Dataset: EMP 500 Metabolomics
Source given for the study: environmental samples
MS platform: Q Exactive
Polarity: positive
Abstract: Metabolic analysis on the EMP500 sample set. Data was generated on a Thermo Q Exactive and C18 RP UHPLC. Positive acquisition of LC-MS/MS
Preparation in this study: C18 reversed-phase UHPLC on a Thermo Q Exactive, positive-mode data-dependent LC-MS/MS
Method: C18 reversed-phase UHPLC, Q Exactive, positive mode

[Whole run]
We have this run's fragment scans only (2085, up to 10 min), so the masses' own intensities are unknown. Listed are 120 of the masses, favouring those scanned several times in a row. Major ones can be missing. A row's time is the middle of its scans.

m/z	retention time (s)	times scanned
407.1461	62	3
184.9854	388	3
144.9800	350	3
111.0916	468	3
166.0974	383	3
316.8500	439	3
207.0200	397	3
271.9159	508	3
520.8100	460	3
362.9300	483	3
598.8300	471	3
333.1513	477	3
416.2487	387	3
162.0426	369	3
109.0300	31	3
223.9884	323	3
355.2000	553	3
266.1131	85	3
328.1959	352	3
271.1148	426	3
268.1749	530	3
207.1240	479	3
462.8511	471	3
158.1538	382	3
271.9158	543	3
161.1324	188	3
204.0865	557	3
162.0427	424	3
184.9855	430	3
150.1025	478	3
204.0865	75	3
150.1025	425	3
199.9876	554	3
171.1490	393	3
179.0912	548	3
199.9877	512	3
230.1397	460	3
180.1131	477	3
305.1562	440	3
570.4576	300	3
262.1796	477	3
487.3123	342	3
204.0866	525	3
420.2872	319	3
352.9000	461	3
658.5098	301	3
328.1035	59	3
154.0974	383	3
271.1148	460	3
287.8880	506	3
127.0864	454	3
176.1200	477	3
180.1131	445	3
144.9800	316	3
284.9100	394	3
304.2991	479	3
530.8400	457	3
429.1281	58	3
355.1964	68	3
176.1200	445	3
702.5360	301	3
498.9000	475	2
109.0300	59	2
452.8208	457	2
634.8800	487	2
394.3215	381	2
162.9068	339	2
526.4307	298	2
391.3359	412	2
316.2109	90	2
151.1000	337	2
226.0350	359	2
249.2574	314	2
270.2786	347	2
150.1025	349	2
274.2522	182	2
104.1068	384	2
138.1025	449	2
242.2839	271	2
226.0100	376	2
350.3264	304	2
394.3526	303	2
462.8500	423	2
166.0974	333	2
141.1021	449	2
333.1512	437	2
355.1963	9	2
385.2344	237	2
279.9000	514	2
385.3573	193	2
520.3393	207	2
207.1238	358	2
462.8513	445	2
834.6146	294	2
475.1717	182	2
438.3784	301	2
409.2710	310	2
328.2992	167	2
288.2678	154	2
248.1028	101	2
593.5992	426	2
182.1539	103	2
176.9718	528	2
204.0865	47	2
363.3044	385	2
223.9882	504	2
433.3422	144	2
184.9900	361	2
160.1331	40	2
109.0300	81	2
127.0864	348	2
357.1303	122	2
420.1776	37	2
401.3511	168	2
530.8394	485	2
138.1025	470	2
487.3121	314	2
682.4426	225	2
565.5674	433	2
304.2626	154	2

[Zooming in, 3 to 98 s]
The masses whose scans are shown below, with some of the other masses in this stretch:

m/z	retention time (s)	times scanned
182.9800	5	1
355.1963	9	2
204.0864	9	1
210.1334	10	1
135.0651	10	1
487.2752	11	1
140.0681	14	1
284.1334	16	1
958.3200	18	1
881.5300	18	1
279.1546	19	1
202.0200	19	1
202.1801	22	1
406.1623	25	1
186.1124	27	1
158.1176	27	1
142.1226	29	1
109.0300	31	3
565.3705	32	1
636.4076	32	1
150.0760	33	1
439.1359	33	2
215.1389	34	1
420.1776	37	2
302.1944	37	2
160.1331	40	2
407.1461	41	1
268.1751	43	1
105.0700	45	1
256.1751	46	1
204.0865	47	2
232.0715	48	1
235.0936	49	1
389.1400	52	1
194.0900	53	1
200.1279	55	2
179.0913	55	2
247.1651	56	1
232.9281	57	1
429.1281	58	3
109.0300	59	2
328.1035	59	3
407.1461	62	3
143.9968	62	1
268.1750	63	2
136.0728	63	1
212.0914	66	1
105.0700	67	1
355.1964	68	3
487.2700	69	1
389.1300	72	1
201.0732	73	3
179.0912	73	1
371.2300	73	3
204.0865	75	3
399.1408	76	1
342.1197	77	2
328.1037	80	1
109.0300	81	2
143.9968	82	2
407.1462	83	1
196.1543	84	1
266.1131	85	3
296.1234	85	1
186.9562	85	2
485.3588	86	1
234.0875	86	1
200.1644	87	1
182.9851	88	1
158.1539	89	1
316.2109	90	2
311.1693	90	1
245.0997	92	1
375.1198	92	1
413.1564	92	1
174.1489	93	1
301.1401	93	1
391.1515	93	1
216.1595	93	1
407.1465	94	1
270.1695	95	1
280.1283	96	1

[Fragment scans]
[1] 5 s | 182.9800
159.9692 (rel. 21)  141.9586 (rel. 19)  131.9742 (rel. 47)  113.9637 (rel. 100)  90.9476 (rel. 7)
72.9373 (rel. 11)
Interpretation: Likely inorganic or metal-containing ion. Confidence 0.80.

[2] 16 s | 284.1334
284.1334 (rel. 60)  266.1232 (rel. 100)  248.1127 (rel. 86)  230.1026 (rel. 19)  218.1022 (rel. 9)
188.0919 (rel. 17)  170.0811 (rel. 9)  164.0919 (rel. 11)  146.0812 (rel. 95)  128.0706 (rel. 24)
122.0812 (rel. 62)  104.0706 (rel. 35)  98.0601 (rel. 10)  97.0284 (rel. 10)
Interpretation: Level 3: C10H21NO8 | [M+H]+ | O=CC(NCC(O)C(O)CO)C(O)C(O)C(O)CO or isomer.
Annotated peaks: m/z 97.0284 C5H5O2+; m/z 98.0601 C5H8NO+; m/z 104.0706 C4H10NO2+; m/z 122.0812 C4H12NO3+; m/z 128.0706 C6H10NO2+; m/z 146.0812 C6H12NO3+; m/z 164.0919 C6H14NO4+; m/z 170.0811 C8H12NO3+; m/z 188.0919 C8H14NO4+; m/z 218.1022 C9H16NO5+; m/z 230.1026 C10H16NO5+; m/z 248.1127 C10H18NO6+; m/z 266.1232 C10H20NO7+; m/z 284.1334 precursor

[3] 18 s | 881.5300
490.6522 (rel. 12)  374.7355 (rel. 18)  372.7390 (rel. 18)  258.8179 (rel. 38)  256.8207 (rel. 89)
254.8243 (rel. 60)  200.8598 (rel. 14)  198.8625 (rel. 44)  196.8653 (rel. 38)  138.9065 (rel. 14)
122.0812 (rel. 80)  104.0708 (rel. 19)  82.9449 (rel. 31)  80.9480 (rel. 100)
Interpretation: By mass alone: 122.0812 C4H12NO3+, 104.0708 C4H10NO2+.

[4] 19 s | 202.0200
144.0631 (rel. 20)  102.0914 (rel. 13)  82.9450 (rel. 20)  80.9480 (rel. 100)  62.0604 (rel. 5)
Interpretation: No annotation.

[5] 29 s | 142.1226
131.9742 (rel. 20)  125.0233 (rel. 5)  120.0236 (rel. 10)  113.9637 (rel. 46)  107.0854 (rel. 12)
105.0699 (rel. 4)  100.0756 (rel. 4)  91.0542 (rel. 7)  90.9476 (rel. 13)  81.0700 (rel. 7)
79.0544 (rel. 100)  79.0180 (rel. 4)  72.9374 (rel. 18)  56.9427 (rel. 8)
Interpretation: Composition C8H16NO+; not identified further. Confidence 0.99.
Annotated peaks: m/z 79.0544 C6H7+; m/z 81.0700 C6H9+; m/z 100.0756 C5H10NO+; m/z 107.0854 C8H11+

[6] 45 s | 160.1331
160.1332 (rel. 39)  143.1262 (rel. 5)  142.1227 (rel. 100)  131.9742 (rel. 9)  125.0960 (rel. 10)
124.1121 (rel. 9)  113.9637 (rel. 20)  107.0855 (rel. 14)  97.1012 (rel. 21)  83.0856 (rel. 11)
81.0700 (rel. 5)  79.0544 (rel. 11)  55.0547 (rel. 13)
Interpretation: Level 2: 8-aminooctanoic acid | C8H17NO2 | [M+H]+ | NCCCCCCCC(=O)O. Belongs to Lipids and lipid-like molecules / Fatty Acyls.
Annotated peaks: m/z 55.0547 C4H7+; m/z 79.0544 C6H7+; m/z 81.0700 C6H9+; m/z 83.0856 C6H11+; m/z 97.1012 C7H13+; m/z 107.0855 C8H11+; m/z 124.1121 C8H14N+; m/z 125.0960 C8H13O+; m/z 142.1227 C8H16NO+; m/z 160.1332 precursor

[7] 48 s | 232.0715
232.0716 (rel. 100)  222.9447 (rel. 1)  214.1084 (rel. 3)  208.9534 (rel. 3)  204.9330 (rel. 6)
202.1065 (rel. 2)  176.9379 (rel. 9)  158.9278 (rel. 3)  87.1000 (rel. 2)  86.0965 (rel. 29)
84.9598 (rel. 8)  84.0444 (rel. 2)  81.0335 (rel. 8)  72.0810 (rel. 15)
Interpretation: By mass alone: 86.0965 C5H12N+, 84.0444 C4H6NO+, 81.0335 C5H5O+.

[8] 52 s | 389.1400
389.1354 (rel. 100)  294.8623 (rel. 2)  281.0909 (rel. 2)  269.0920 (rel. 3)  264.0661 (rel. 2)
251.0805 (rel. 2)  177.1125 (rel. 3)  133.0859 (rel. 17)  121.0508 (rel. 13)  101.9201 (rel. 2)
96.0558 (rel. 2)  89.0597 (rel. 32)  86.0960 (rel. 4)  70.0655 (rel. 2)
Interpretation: By mass alone: 133.0859 C6H13O3+, 89.0597 C4H9O2+, 86.0960 C5H12N+, 70.0655 C4H8N+.

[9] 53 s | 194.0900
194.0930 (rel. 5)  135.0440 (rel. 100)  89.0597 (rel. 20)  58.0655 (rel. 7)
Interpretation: By mass alone: 89.0597 C4H9O2+, 58.0655 C3H8N+.

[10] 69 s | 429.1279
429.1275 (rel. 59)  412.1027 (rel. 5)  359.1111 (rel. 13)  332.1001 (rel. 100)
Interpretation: Tentative formulas, best first: C13H25N4O10S+ 0.69. Under C13H25N4O10S+: peaks explained: 412.1027 C13H22N3O10S+, 359.1111 C11H23N2O9S+, 332.1001 C10H22NO9S+.

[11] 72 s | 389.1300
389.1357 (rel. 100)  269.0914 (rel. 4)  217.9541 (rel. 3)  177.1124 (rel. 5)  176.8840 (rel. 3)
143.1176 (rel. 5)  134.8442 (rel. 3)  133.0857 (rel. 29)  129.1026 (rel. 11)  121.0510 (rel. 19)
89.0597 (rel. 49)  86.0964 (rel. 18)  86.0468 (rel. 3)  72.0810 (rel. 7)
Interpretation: Tentative formulas, best first: C14H21N4O9+ 0.56. If right, neutral C14H20N4O9, [M+H]+. Under C14H21N4O9+: fragment formulas: 143.1176 C7H15N2O+, 133.0857 C6H13O3+, 129.1026 C6H13N2O+, 121.0510 C5H5N4+, 89.0597 C4H9O2+, 86.0964 C5H12N+, 72.0810 C4H10N+.

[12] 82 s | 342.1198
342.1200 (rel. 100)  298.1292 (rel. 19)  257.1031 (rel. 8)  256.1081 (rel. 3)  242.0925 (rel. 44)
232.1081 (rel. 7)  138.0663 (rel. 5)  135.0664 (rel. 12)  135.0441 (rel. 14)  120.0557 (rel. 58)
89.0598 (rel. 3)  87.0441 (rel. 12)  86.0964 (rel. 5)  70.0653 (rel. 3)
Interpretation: Tentatively CNC1=NC(=Nc2nc(Cc3ccc4c(c3)OCO4)cn2C)C(=O)O1 (C16H15N5O4, [M+H]+). Confidence 0.54.
Candidates for C16H15N5O4 [M+H]+, with the chance of each: CNC1=NC(=Nc2nc(Cc3ccc4c(c3)OCO4)cn2C)C(=O)O1, p=54%; clathridine A, CN1C(=O)N=C(Nc2nc(Cc3ccc4c(c3)OCO4)cn2C)C1=O, p=11%; something else, p=35%
Annotated peaks: m/z 70.0653 C4H8N+; m/z 87.0441 C4H7O2+; m/z 120.0557 C6H6N3+; m/z 135.0441 C8H7O2+; m/z 135.0664 C6H7N4+; m/z 138.0663 C6H8N3O+; m/z 232.1081 C12H14N3O2+; m/z 242.0925 C13H12N3O2+; m/z 256.1081 C14H14N3O2+; m/z 257.1031 C13H13N4O2+; m/z 298.1292 C15H16N5O2+; m/z 342.1200 precursor

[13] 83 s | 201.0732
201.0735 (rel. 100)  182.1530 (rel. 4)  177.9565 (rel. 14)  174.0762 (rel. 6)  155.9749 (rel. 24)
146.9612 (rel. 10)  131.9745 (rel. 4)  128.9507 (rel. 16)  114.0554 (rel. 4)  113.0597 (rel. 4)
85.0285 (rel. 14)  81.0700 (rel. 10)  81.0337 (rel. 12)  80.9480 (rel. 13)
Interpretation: Likely inorganic or metal-containing ion. A better scan would help confirm this. Confidence 0.78.

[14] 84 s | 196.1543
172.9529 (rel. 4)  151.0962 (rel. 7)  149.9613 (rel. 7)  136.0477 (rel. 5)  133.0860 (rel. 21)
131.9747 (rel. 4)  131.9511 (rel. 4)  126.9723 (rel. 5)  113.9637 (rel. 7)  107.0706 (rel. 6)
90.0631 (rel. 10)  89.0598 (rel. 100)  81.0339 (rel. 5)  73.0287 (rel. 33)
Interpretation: Tentatively 2-[2-(2-Ethoxyethoxy)ethoxy]ethanol, CCOCCOCCOCCO (C8H18O4, [M+NH4]+). Confidence 0.66. Class: Organooxygen compounds.
Candidates for C8H18O4 [M+NH4]+, with the chance of each: 2-[2-(2-Ethoxyethoxy)ethoxy]ethanol, CCOCCOCCOCCO, p=66%; something else, p=34%
Annotated peaks: m/z 73.0287 C3H5O2+; m/z 81.0339 C5H5O+; m/z 89.0598 C4H9O2+; m/z 107.0706 C4H11O3+; m/z 133.0860 C6H13O3+; m/z 151.0962 C6H15O4+

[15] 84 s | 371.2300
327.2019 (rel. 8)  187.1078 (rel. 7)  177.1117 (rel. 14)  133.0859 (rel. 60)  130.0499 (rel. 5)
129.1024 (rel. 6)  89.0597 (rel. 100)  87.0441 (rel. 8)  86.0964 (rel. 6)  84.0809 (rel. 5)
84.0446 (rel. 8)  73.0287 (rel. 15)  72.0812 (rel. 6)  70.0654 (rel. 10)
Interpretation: Likely formula C17H30N4O5 ([M+H]+, ion C17H31N4O5+). A better scan would help confirm this. Confidence 0.76.
Annotated peaks: m/z 70.0654 C4H8N+; m/z 72.0812 C4H10N+; m/z 73.0287 C3H5O2+; m/z 84.0446 C4H6NO+; m/z 84.0809 C5H10N+; m/z 86.0964 C5H12N+; m/z 87.0441 C4H7O2+; m/z 129.1024 C6H13N2O+; m/z 130.0499 C5H8NO3+; m/z 187.1078 C8H15N2O3+; m/z 327.2019 C15H27N4O4+

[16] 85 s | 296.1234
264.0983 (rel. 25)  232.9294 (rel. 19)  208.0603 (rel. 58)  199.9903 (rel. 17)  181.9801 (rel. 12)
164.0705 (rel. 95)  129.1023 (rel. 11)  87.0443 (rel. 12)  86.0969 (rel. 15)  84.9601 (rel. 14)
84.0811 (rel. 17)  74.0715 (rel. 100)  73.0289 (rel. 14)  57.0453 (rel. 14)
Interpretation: Likely formula C13H17N3O5 ([M+H]+, ion C13H18N3O5+). Confidence 0.72.
Annotated peaks: m/z 57.0453 C2H5N2+; m/z 73.0289 C3H5O2+; m/z 84.0811 C5H10N+; m/z 86.0969 C5H12N+; m/z 87.0443 C4H7O2+; m/z 129.1023 C6H13N2O+; m/z 164.0705 C9H10NO2+; m/z 208.0603 C10H10NO4+; m/z 264.0983 C12H14N3O4+

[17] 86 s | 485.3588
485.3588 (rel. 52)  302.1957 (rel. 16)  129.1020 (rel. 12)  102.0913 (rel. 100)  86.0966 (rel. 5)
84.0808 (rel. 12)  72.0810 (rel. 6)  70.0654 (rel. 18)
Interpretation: Tentatively CC1(C)CC(OC(=O)CCC(=O)OC2CC(C)(C)N(CCO)C(C)(C)C2)CC(C)(C)N1CCO (C26H48N2O6, [M+H]+). Confidence 0.69.
Candidates for C26H48N2O6 [M+H]+, with the chance of each: CC1(C)CC(OC(=O)CCC(=O)OC2CC(C)(C)N(CCO)C(C)(C)C2)CC(C)(C)N1CCO, p=69%; CCON1C(C)(C)CC(OC(=O)CCC(=O)OC2CC(C)(C)N(OCC)C(C)(C)C2)CC1(C)C, p=4%; something else, p=27%
Annotated peaks: m/z 70.0654 C4H8N+; m/z 72.0810 C4H10N+; m/z 84.0808 C5H10N+; m/z 86.0966 C5H12N+; m/z 102.0913 C5H12NO+; m/z 129.1020 C6H13N2O+; m/z 302.1957 C15H28NO5+; m/z 485.3588 precursor

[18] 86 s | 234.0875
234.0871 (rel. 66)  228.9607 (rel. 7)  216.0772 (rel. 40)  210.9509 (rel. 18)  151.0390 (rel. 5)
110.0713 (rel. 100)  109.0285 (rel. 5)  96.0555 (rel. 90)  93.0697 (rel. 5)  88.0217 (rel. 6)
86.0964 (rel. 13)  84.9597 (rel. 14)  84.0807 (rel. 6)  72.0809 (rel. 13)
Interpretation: Best ion formula, uncertain: C11H12N3O3+. Confidence 0.59.
Annotated peaks: m/z 93.0697 C7H9+; m/z 96.0555 C4H6N3+; m/z 109.0285 C6H5O2+; m/z 110.0713 C5H8N3+; m/z 151.0390 C8H7O3+; m/z 216.0772 C11H10N3O2+; m/z 234.0871 precursor

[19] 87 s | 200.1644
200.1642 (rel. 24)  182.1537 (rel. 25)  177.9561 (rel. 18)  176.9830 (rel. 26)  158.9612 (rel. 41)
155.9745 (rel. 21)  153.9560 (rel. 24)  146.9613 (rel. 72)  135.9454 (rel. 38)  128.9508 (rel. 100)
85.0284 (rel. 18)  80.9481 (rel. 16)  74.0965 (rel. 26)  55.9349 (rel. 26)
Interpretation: Composition C11H22NO2+; not identified further. A better scan would help confirm this. Some main peaks are unassigned, so the spectrum may be mixed.

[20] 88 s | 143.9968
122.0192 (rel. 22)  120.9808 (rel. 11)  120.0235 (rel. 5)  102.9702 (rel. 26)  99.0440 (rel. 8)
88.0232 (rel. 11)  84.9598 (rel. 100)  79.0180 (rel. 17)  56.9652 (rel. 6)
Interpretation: By mass alone: 79.0180 C5H3O+.

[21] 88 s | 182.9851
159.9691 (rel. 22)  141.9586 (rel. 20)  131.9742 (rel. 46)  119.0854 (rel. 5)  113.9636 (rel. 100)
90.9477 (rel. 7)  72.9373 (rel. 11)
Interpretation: Likely inorganic or metal-containing ion. Confidence 0.80.

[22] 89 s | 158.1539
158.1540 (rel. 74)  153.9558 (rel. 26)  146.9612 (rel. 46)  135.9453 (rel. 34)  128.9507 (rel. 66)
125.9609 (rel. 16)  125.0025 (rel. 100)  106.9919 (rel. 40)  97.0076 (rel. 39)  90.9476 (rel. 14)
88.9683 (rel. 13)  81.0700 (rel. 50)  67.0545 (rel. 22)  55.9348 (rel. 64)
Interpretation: Composition C9H20NO+; not identified further. A better scan would help confirm this. Some main peaks are unassigned, so the spectrum may be mixed.

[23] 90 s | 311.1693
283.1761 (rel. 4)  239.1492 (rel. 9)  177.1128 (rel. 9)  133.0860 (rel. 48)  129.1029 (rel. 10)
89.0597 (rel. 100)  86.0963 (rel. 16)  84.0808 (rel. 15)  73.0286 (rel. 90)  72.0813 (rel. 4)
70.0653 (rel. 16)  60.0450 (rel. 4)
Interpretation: By mass alone: 133.0860 C6H13O3+, 129.1029 C6H13N2O+, 89.0597 C4H9O2+, 86.0963 C5H12N+, 84.0808 C5H10N+, 73.0286 C3H5O2+, 70.0653 C4H8N+.

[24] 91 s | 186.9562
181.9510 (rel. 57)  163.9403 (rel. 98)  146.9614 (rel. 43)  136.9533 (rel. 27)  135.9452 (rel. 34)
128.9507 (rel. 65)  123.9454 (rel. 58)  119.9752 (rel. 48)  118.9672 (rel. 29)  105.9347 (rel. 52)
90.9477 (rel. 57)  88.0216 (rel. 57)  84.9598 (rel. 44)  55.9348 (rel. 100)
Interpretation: Likely inorganic or metal-containing ion. Confidence 0.80.

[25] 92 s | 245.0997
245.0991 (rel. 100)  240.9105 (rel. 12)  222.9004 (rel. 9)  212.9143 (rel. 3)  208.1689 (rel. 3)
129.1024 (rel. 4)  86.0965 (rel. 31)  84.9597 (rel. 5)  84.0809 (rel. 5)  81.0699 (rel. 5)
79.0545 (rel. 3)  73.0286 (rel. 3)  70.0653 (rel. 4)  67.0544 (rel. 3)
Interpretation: By mass alone: 129.1024 C6H13N2O+, 86.0965 C5H12N+, 84.0809 C5H10N+, 81.0699 C6H9+, 79.0545 C6H7+, 73.0286 C3H5O2+, 70.0653 C4H8N+, 67.0544 C5H7+.

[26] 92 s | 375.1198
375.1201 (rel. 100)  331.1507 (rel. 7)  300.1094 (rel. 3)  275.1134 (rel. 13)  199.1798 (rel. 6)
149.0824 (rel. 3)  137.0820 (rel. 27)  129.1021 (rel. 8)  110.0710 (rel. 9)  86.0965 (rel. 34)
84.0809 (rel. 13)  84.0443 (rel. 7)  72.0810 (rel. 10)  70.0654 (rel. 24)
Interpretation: Tentative formulas, best first: C19H15N6O3+ 0.18. By mass alone: 110.0710 C5H8N3+, 86.0965 C5H12N+, 84.0809 C5H10N+, 84.0443 C4H6NO+, 72.0810 C4H10N+, 70.0654 C4H8N+.

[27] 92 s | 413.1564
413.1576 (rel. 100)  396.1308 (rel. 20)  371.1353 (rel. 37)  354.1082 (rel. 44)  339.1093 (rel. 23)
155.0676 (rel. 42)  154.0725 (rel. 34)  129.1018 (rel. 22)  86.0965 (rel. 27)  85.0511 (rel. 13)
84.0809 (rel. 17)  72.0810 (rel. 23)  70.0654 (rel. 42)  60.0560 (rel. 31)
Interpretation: Best ion formula, uncertain: C19H21N6O5+. Confidence 0.62.
Annotated peaks: m/z 70.0654 C4H8N+; m/z 72.0810 C4H10N+; m/z 84.0809 C5H10N+; m/z 86.0965 C5H12N+; m/z 129.1018 C6H13N2O+; m/z 154.0725 C5H8N5O+; m/z 339.1093 C17H15N4O4+; m/z 354.1082 C18H16N3O5+; m/z 371.1353 C18H19N4O5+; m/z 396.1308 C19H18N5O5+; m/z 413.1576 precursor

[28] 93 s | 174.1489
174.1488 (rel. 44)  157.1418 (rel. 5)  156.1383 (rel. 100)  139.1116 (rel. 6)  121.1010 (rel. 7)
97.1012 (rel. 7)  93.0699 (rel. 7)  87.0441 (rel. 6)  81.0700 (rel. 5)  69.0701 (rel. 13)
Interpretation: Tentatively 9-aminononanoic acid, NCCCCCCCCC(=O)O (C9H19NO2, [M+H]+). Confidence 0.67.
Candidates for C9H19NO2 [M+H]+, with the chance of each: 9-aminononanoic acid, NCCCCCCCCC(=O)O, p=67%; something else, p=33%
Annotated peaks: m/z 69.0701 C5H9+; m/z 81.0700 C6H9+; m/z 87.0441 C4H7O2+; m/z 93.0699 C7H9+; m/z 97.1012 C7H13+; m/z 121.1010 C9H13+; m/z 139.1116 C9H15O+; m/z 156.1383 C9H18NO+; m/z 174.1488 precursor

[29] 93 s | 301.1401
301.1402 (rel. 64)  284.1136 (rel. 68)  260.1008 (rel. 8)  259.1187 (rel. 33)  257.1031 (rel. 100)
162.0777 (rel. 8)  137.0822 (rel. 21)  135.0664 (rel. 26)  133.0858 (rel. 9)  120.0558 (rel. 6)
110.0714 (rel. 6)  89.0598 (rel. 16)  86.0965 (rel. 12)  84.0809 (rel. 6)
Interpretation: Best ion formula, uncertain: C14H17N6O2+. Confidence 0.66.
Annotated peaks: m/z 84.0809 C5H10N+; m/z 86.0965 C5H12N+; m/z 110.0714 C5H8N3+; m/z 120.0558 C6H6N3+; m/z 135.0664 C6H7N4+; m/z 137.0822 C6H9N4+; m/z 162.0777 C7H8N5+; m/z 257.1031 C13H13N4O2+; m/z 259.1187 C13H15N4O2+; m/z 284.1136 C14H14N5O2+; m/z 301.1402 precursor

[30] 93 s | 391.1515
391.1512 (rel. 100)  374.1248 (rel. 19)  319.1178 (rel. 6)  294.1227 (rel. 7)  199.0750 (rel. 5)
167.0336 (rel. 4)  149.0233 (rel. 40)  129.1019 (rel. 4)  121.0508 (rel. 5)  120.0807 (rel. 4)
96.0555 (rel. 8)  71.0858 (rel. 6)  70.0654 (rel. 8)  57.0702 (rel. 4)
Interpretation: Likely formula C20H18N6O3 ([M+H]+, ion C20H19N6O3+). Confidence 0.98.
Annotated peaks: m/z 57.0702 C4H9+; m/z 70.0654 C4H8N+; m/z 71.0858 C5H11+; m/z 96.0555 C4H6N3+; m/z 120.0807 C8H10N+; m/z 121.0508 C5H5N4+; m/z 149.0233 C8H5O3+; m/z 199.0750 C13H11O2+; m/z 294.1227 C17H16N3O2+; m/z 319.1178 C18H15N4O2+; m/z 374.1248 C20H16N5O3+; m/z 391.1512 precursor

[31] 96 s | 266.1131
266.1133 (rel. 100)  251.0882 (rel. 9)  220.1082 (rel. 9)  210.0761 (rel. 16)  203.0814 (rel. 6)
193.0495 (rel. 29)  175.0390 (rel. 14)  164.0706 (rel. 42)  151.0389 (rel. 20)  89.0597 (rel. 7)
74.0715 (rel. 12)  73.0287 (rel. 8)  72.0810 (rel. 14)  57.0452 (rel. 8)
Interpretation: Likely formula C12H15N3O4 ([M+H]+, ion C12H16N3O4+). Confidence 0.97. Class: Carboxylic acids and derivatives.
Annotated peaks: m/z 57.0452 C2H5N2+; m/z 72.0810 C4H10N+; m/z 73.0287 C3H5O2+; m/z 89.0597 C4H9O2+; m/z 151.0389 C8H7O3+; m/z 164.0706 C9H10NO2+; m/z 175.0390 C10H7O3+; m/z 193.0495 C10H9O4+; m/z 203.0814 C11H11N2O2+; m/z 210.0761 C10H12NO4+; m/z 220.1082 C11H14N3O2+; m/z 266.1133 precursor

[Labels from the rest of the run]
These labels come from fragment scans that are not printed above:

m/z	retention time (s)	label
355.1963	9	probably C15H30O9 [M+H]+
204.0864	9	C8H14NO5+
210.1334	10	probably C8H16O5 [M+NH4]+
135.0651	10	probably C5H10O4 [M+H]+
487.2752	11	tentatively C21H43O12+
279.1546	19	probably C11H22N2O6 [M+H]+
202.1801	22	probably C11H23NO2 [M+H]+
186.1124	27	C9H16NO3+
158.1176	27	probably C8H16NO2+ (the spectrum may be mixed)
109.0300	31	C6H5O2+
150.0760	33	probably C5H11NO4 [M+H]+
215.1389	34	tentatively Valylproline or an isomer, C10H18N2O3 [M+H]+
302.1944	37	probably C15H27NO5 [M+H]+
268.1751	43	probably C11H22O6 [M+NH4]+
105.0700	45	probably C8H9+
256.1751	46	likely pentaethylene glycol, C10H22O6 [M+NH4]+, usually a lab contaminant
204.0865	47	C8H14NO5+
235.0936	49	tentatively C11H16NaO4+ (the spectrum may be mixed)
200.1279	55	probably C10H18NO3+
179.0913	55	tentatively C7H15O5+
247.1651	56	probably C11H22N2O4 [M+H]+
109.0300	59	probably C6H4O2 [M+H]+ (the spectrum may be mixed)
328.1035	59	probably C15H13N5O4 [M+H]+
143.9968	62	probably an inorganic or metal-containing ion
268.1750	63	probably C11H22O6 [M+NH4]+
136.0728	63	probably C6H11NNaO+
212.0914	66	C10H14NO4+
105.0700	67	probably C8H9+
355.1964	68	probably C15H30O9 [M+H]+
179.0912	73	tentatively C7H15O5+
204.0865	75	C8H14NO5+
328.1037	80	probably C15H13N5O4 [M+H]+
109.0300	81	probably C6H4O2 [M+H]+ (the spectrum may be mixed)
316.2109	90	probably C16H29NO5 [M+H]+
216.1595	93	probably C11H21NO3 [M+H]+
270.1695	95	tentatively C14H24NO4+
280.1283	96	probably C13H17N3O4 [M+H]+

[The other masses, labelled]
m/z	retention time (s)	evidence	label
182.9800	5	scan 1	probably an inorganic or metal-containing ion
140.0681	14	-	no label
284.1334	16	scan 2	tentatively O=CC(NCC(O)C(O)CO)C(O)C(O)C(O)CO or an isomer, C10H21NO8 [M+H]+
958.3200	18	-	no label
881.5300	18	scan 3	no label
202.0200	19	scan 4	no label
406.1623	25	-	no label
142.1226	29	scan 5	C8H16NO+
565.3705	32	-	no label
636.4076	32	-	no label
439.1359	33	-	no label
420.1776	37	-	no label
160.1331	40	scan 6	putatively 8-aminooctanoic acid, C8H17NO2 [M+H]+
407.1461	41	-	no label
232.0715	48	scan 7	no label
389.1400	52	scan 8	no label
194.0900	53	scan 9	no label
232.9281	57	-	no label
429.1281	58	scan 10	no label
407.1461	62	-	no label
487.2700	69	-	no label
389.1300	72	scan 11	no label
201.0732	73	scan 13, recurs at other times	probably an inorganic or metal-containing ion (perhaps background, or a peak's tail)
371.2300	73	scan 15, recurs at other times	probably C17H30N4O5 [M+H]+ (perhaps background, or a peak's tail)
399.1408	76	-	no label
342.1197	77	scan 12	tentatively CNC1=NC(=Nc2nc(Cc3ccc4c(c3)OCO4)cn2C)C(=O)O1, C16H15N5O4 [M+H]+
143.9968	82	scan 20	no label
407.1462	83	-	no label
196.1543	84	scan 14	tentatively 2-[2-(2-Ethoxyethoxy)ethoxy]ethanol, C8H18O4 [M+NH4]+, usually a lab contaminant
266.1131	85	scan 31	probably C12H15N3O4 [M+H]+
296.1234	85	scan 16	probably C13H17N3O5 [M+H]+
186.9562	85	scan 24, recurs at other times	probably an inorganic or metal-containing ion (perhaps background, or a peak's tail)
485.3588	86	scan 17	tentatively CC1(C)CC(OC(=O)CCC(=O)OC2CC(C)(C)N(CCO)C(C)(C)C2)CC(C)(C)N1CCO, C26H48N2O6 [M+H]+, usually a lab contaminant
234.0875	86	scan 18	tentatively C11H12N3O3+
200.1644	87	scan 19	probably C11H22NO2+ (the spectrum may be mixed)
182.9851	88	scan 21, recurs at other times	probably an inorganic or metal-containing ion (perhaps background, or a peak's tail)
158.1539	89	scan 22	probably C9H20NO+ (the spectrum may be mixed)
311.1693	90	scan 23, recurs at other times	no label (perhaps background, or a peak's tail)
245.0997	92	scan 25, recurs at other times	no label (perhaps background, or a peak's tail)
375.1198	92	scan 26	no label
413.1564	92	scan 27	tentatively C19H21N6O5+
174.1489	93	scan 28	tentatively 9-aminononanoic acid, C9H19NO2 [M+H]+
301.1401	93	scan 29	tentatively C14H17N6O2+
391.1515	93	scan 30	probably C20H18N6O3 [M+H]+
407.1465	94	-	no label